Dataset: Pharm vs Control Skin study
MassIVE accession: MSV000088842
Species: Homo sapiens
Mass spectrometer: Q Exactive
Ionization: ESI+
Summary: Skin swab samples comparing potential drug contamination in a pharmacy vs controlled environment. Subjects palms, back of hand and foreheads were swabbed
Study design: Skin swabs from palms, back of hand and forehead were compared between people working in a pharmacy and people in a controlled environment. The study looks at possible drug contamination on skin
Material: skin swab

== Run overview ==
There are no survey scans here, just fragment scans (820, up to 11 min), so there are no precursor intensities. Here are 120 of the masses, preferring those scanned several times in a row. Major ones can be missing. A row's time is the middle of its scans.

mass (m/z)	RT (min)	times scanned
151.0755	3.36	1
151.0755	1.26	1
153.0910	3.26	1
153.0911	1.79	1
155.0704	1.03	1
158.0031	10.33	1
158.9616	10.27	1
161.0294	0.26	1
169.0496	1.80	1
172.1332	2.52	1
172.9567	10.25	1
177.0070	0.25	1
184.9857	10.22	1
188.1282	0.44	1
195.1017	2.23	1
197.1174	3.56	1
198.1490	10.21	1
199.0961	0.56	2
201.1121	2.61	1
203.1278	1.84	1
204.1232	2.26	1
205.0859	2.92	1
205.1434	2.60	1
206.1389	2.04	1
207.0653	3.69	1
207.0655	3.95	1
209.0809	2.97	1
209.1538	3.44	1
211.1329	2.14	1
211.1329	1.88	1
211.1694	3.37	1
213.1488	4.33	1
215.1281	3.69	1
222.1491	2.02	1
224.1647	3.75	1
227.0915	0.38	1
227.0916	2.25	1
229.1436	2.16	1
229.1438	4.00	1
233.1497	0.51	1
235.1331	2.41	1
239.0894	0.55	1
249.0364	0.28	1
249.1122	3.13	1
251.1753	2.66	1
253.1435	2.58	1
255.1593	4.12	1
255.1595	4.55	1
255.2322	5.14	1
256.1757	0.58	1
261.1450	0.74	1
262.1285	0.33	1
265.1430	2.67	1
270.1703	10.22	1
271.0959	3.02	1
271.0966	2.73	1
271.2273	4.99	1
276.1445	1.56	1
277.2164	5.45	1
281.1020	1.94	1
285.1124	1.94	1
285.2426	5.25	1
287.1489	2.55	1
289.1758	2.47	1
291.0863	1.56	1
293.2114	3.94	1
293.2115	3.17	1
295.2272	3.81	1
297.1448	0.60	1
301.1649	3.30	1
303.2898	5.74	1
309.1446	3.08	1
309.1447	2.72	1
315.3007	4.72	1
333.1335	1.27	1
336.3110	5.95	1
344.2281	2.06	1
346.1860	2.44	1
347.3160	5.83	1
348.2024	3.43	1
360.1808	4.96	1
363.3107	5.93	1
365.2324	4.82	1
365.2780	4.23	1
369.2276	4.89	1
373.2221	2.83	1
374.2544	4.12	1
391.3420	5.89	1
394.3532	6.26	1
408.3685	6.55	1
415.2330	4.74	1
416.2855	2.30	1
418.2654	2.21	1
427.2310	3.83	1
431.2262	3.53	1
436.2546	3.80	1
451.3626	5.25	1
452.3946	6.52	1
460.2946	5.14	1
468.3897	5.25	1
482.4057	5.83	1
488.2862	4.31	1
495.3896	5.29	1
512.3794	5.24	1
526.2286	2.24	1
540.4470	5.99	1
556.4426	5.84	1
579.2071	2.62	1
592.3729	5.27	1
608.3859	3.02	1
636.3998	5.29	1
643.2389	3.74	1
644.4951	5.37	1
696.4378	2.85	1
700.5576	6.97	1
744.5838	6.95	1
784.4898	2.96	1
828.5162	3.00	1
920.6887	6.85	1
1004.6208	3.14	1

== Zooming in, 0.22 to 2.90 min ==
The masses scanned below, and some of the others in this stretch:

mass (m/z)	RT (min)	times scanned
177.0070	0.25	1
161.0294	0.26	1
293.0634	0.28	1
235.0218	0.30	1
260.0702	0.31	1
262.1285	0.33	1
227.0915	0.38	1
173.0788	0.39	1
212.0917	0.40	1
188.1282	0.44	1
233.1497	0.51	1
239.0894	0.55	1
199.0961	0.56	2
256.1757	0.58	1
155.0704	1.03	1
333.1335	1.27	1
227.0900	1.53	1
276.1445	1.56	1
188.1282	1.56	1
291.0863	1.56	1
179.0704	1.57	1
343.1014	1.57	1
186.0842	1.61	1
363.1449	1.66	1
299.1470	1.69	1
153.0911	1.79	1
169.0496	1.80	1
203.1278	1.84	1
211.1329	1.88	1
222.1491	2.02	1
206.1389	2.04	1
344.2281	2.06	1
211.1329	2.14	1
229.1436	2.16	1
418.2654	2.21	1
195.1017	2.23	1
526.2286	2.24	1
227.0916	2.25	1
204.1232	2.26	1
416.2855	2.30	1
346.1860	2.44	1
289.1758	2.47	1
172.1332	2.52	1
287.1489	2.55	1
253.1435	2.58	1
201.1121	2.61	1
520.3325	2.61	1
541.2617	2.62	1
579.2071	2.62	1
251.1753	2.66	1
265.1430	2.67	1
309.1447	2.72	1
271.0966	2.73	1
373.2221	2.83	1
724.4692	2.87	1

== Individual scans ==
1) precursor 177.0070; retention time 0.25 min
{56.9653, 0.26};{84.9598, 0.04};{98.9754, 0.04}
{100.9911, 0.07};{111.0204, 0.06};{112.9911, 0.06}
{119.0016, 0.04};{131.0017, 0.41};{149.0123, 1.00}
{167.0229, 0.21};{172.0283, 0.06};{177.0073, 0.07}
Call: Probably not a sample metabolite as such: calcium adduct ion, CaC4H9O5+. Confidence 0.97.

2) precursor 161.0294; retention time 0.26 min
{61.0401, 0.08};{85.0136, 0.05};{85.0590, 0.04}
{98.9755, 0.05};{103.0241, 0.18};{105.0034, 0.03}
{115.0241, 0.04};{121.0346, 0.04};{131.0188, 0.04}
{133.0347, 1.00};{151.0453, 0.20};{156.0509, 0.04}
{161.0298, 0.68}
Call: Probably not a sample metabolite as such: magnesium adduct ion, MgC4H9O5+. This scan alone may not settle the call. Confidence 0.92.

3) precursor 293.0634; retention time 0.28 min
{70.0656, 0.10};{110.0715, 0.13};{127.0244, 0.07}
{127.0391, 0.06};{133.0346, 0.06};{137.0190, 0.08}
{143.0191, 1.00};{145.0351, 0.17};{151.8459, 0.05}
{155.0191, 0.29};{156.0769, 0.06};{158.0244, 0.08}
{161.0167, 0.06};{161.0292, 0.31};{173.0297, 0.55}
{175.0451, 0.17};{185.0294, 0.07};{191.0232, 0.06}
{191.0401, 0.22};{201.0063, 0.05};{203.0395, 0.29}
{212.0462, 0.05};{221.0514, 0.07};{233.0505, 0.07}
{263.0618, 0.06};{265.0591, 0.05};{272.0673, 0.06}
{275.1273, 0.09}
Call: Small ions: 156.0769 C6H10N3O2+, 127.0391 C6H7O3+, 110.0715 C5H8N3+, 70.0656 C4H8N+.

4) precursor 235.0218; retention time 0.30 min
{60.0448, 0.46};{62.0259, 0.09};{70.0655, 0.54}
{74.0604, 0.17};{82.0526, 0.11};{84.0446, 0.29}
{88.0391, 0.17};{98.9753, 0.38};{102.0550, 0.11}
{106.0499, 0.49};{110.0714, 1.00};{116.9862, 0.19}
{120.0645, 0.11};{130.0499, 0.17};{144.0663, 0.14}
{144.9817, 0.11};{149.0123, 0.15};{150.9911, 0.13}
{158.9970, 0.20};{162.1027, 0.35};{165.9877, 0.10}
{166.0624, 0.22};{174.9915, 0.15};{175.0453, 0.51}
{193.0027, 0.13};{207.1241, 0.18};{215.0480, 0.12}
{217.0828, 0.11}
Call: Small ions: 130.0499 C5H8NO3+, 106.0499 C3H8NO3+, 88.0391 C3H6NO2+, 84.0446 C4H6NO+, 60.0448 C2H6NO+.

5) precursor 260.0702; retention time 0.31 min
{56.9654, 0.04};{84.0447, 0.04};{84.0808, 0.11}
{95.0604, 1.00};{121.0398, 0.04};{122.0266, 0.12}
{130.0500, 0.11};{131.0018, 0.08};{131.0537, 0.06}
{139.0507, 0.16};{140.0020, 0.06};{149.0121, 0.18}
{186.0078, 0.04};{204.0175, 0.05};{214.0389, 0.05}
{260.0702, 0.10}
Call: Tentative composition C9H14N3O4S+. Confidence 0.61.
Possible structures for C9H13N3O4S [M+H]+ (probability):
  NC(CSC(CC(=O)O)c1c[nH]cn1)C(=O)O, p=0.49
  other, p=0.51

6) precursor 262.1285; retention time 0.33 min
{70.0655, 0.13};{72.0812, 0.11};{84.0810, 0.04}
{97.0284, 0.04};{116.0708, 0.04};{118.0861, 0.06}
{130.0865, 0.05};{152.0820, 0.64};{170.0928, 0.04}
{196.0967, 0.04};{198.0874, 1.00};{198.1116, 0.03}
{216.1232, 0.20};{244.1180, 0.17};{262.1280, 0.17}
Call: Losses from the precursor: H2O to 244.1180, CH2O2 to 216.1232. Tentative composition C11H20NO6+.

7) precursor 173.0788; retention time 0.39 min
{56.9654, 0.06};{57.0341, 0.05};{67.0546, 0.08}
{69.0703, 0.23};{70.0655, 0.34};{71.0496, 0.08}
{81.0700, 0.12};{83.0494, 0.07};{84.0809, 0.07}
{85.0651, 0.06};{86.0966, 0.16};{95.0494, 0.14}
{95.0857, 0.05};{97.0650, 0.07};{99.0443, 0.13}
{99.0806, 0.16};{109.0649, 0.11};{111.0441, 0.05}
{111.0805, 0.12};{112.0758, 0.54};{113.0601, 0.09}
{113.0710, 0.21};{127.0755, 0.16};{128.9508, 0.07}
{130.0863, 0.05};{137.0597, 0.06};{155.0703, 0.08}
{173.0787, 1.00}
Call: Small ions: 113.0710 C5H9N2O+, 99.0443 C5H7O2+, 70.0655 C4H8N+.

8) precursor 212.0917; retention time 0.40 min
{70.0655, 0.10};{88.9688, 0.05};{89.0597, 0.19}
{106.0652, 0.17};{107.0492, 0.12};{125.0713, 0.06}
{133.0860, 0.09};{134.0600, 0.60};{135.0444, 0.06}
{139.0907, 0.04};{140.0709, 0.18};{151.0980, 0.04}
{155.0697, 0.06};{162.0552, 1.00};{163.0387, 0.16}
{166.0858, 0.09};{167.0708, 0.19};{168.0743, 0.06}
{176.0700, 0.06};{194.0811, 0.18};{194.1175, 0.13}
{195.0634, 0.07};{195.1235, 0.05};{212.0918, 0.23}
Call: Losses from the precursor: H2O to 194.0811, CH3NO to 167.0708. [M+H]+ of C10H13NO4; best candidate, uncertain: 2-amino-1-(4-hydroxy-3,5-dimethoxyphenyl)ethanone, COc1cc(C(=O)CN)cc(OC)c1O. Confidence 0.53.
Possible structures for C10H13NO4 [M+H]+ (probability):
  2-amino-1-(4-hydroxy-3,5-dimethoxyphenyl)ethanone, COc1cc(C(=O)CN)cc(OC)c1O, p=0.53
  other, p=0.47

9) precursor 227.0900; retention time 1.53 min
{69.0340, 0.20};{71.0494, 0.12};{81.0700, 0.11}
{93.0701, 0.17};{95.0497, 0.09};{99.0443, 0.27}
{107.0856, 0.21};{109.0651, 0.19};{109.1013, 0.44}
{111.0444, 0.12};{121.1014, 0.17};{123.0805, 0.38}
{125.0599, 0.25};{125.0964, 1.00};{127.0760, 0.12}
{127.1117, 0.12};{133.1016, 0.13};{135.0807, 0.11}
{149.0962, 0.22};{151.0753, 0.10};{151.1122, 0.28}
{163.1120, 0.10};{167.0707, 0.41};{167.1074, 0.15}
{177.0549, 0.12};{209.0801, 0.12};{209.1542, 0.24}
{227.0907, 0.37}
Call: Losses from the precursor: H2O to 209.0801. Small ions: 167.0707 C9H11O3+, 151.1122 C10H15O+, 125.0964 C8H13O+, 123.0805 C8H11O+, 109.1013 C8H13+.

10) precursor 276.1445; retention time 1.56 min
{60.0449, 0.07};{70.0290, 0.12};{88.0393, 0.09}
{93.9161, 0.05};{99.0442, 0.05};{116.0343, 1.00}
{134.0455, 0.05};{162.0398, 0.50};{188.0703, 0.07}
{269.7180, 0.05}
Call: C12H22NO6+; most likely C12H21NO6 as [M+H]+. No structure assigned. Confidence 0.89. Likely class: Carboxylic acids and derivatives.

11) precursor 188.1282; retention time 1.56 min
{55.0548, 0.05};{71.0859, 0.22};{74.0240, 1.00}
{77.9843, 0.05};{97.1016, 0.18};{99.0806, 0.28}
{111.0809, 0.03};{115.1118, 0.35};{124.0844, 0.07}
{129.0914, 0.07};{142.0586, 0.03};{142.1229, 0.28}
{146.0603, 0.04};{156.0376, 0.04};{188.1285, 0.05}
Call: Losses from the precursor: CH2O2 to 142.1229. [M+H]+ of C9H17NO3; best candidate, uncertain: 2-amino-4-oxononanoic acid, CCCCCC(=O)CC(N)C(=O)O. Confidence 0.69.
Possible structures for C9H17NO3 [M+H]+ (probability):
  2-amino-4-oxononanoic acid, CCCCCC(=O)CC(N)C(=O)O, p=0.69
  other, p=0.31

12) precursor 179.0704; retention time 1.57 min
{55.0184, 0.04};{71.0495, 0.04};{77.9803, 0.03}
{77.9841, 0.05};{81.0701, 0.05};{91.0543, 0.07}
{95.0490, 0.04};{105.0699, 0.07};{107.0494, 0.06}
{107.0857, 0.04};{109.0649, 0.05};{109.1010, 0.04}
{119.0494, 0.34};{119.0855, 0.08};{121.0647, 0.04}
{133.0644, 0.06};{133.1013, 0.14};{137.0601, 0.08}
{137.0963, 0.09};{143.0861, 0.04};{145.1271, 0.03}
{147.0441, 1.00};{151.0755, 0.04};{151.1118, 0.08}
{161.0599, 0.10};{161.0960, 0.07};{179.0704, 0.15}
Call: Losses from the precursor: CH4O to 147.0441, C2H4O2 to 119.0494. [M+H]+ of C10H10O3; a weak lead is Methyl 4-hydroxycinnamate, COC(=O)C=Cc1ccc(O)cc1 or something close to it. Confidence 0.53.
Possible structures for C10H10O3 [M+H]+ (probability):
  Methyl 4-hydroxycinnamate, COC(=O)C=Cc1ccc(O)cc1, p=0.39
  Coniferyl aldehyde, COc1cc(C=CC=O)ccc1O, p=0.07
  other, p=0.54

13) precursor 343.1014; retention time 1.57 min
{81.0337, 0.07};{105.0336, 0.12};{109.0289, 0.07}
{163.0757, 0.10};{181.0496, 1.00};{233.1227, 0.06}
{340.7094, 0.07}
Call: Losses from the precursor: C6H10O5 to 181.0496. [M+H-H2O]+ of C15H20O10; probably COc1cc(C(=O)OCC2OC(O)C(O)C(O)C2O)cc(OC)c1O or a near isomer. Confidence 0.71.

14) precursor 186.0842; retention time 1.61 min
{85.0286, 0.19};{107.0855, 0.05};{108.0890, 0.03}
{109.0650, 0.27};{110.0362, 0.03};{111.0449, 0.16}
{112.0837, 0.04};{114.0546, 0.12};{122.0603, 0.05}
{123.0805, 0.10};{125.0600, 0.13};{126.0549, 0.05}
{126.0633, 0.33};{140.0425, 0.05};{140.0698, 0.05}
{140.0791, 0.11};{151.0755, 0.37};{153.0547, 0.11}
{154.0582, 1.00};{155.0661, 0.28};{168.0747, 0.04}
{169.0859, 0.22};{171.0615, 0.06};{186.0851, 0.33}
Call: Losses from the precursor: CH4O to 154.0582, CH2O2 to 140.0791, C2H4O2 to 126.0633. Ion formula C9H13O4+; adduct and structure open. What was isolated is the M+1 isotope of that ion.

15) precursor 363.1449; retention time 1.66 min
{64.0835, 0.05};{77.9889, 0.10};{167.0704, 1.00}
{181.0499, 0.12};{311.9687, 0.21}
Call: C19H23O7+; most likely C19H22O7 as [M+H]+. No structure assigned. This scan alone may not settle the call. Confidence 0.89.

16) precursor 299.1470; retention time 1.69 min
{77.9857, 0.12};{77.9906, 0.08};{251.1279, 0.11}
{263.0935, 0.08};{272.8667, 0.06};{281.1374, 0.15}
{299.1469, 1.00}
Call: Losses from the precursor: H2O to 281.1374. Ion formula C13H24NaO6+; adduct and structure open. This scan alone may not settle the call.

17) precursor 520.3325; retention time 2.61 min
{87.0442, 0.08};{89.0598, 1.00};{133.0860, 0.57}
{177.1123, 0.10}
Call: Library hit: undecaethylene glycol; C22H46O12; [M+NH4]+; OCCOCCOCCOCCOCCOCCOCCOCCOCCOCCOCCO.

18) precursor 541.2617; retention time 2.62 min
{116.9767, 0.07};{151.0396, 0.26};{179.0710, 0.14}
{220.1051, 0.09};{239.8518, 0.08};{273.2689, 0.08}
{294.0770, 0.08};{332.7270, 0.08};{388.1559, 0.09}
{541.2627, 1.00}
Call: Appears at about the same time as scan 17, and the two masses fit one molecule, C22H46O12, as [M+NH4]+ there and [M+K]+ here. The ion is then C22H46KO12+.

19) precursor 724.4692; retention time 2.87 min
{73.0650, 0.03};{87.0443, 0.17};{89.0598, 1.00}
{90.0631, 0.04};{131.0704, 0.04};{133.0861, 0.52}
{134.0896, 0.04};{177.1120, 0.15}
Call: Tentative composition C32H70NO16+. Confidence 0.59.
Possible structures for C32H66O16 [M+NH4]+ (probability):
  OCCOCCOCCOCCOCCOCCOCCOCCCCOCCOCCOCCOCCOCCOCCOCCO (in silico), p=0.11
  CCOCCOCCOCCOCCOCCOCCOCCOCCOCCOCCOCCOCCOCCOCCOCCO, p=0.04
  other, p=0.85

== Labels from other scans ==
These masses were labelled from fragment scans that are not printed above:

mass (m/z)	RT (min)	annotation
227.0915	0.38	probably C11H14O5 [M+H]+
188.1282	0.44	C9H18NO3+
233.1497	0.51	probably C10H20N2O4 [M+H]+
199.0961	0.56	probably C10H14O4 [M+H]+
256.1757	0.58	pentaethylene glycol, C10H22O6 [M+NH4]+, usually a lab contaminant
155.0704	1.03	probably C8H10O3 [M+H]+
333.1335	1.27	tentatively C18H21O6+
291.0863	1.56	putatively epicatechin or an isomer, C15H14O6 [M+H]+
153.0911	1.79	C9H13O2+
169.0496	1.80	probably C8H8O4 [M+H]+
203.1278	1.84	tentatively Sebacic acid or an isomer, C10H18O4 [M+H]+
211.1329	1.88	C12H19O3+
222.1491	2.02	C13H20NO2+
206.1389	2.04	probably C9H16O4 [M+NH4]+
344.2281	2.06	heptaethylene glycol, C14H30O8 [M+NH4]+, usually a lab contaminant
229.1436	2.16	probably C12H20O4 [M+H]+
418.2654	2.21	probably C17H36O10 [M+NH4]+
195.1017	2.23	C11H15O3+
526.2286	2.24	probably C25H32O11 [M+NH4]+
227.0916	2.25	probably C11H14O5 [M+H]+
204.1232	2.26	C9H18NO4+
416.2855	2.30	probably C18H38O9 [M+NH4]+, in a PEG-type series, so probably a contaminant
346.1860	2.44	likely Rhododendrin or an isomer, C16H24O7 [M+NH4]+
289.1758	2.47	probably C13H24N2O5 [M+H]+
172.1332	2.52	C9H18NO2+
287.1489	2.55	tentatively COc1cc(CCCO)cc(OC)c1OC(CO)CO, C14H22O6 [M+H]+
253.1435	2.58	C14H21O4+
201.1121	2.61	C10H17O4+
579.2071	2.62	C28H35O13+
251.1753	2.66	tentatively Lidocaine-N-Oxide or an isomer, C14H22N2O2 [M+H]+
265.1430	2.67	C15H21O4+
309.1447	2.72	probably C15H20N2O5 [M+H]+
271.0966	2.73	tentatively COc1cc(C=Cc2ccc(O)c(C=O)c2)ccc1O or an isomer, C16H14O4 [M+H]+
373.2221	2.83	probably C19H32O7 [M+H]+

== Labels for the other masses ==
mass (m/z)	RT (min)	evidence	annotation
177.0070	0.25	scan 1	probably a calcium adduct ion
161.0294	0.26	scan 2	probably a magnesium adduct ion
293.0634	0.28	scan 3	no label
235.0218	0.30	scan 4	no label
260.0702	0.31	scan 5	tentatively C9H14N3O4S+
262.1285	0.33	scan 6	tentatively C11H20NO6+
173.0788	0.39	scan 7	no label
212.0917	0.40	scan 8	tentatively 2-amino-1-(4-hydroxy-3,5-dimethoxyphenyl)ethanone, C10H13NO4 [M+H]+
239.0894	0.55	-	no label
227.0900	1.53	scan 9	no label
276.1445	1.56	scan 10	probably C12H21NO6 [M+H]+
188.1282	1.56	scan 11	tentatively 2-amino-4-oxononanoic acid, C9H17NO3 [M+H]+
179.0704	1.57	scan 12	tentatively Methyl 4-hydroxycinnamate or an isomer, C10H10O3 [M+H]+
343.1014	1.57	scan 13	likely COc1cc(C(=O)OCC2OC(O)C(O)C(O)C2O)cc(OC)c1O or an isomer, C15H20O10 [M+H-H2O]+
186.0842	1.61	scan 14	perhaps an isotope peak of C9H13O4+
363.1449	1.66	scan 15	probably C19H22O7 [M+H]+
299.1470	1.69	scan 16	probably C13H24NaO6+
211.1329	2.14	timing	probably [M+H-H2O]+ of the molecule that gives 229.1436 (C12H20O4)
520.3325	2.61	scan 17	putatively undecaethylene glycol, C22H46O12 [M+NH4]+, usually a lab contaminant
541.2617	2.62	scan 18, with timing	probably [M+K]+ of the molecule that gives 520.3325 (putatively undecaethylene glycol), usually a lab contaminant
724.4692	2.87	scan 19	tentatively C32H70NO16+, in a PEG-type series, so probably a contaminant

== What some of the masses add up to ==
- At 2.16 min, 2 masses probably come from one molecule, C12H20O4: 229.1436 [M+H]+ and 211.1329 [M+H-H2O]+.
- At 2.61 min, 2 masses probably come from one molecule, putatively undecaethylene glycol (C22H46O12), usually a lab contaminant: 520.3325 [M+NH4]+ and 541.2617 [M+K]+.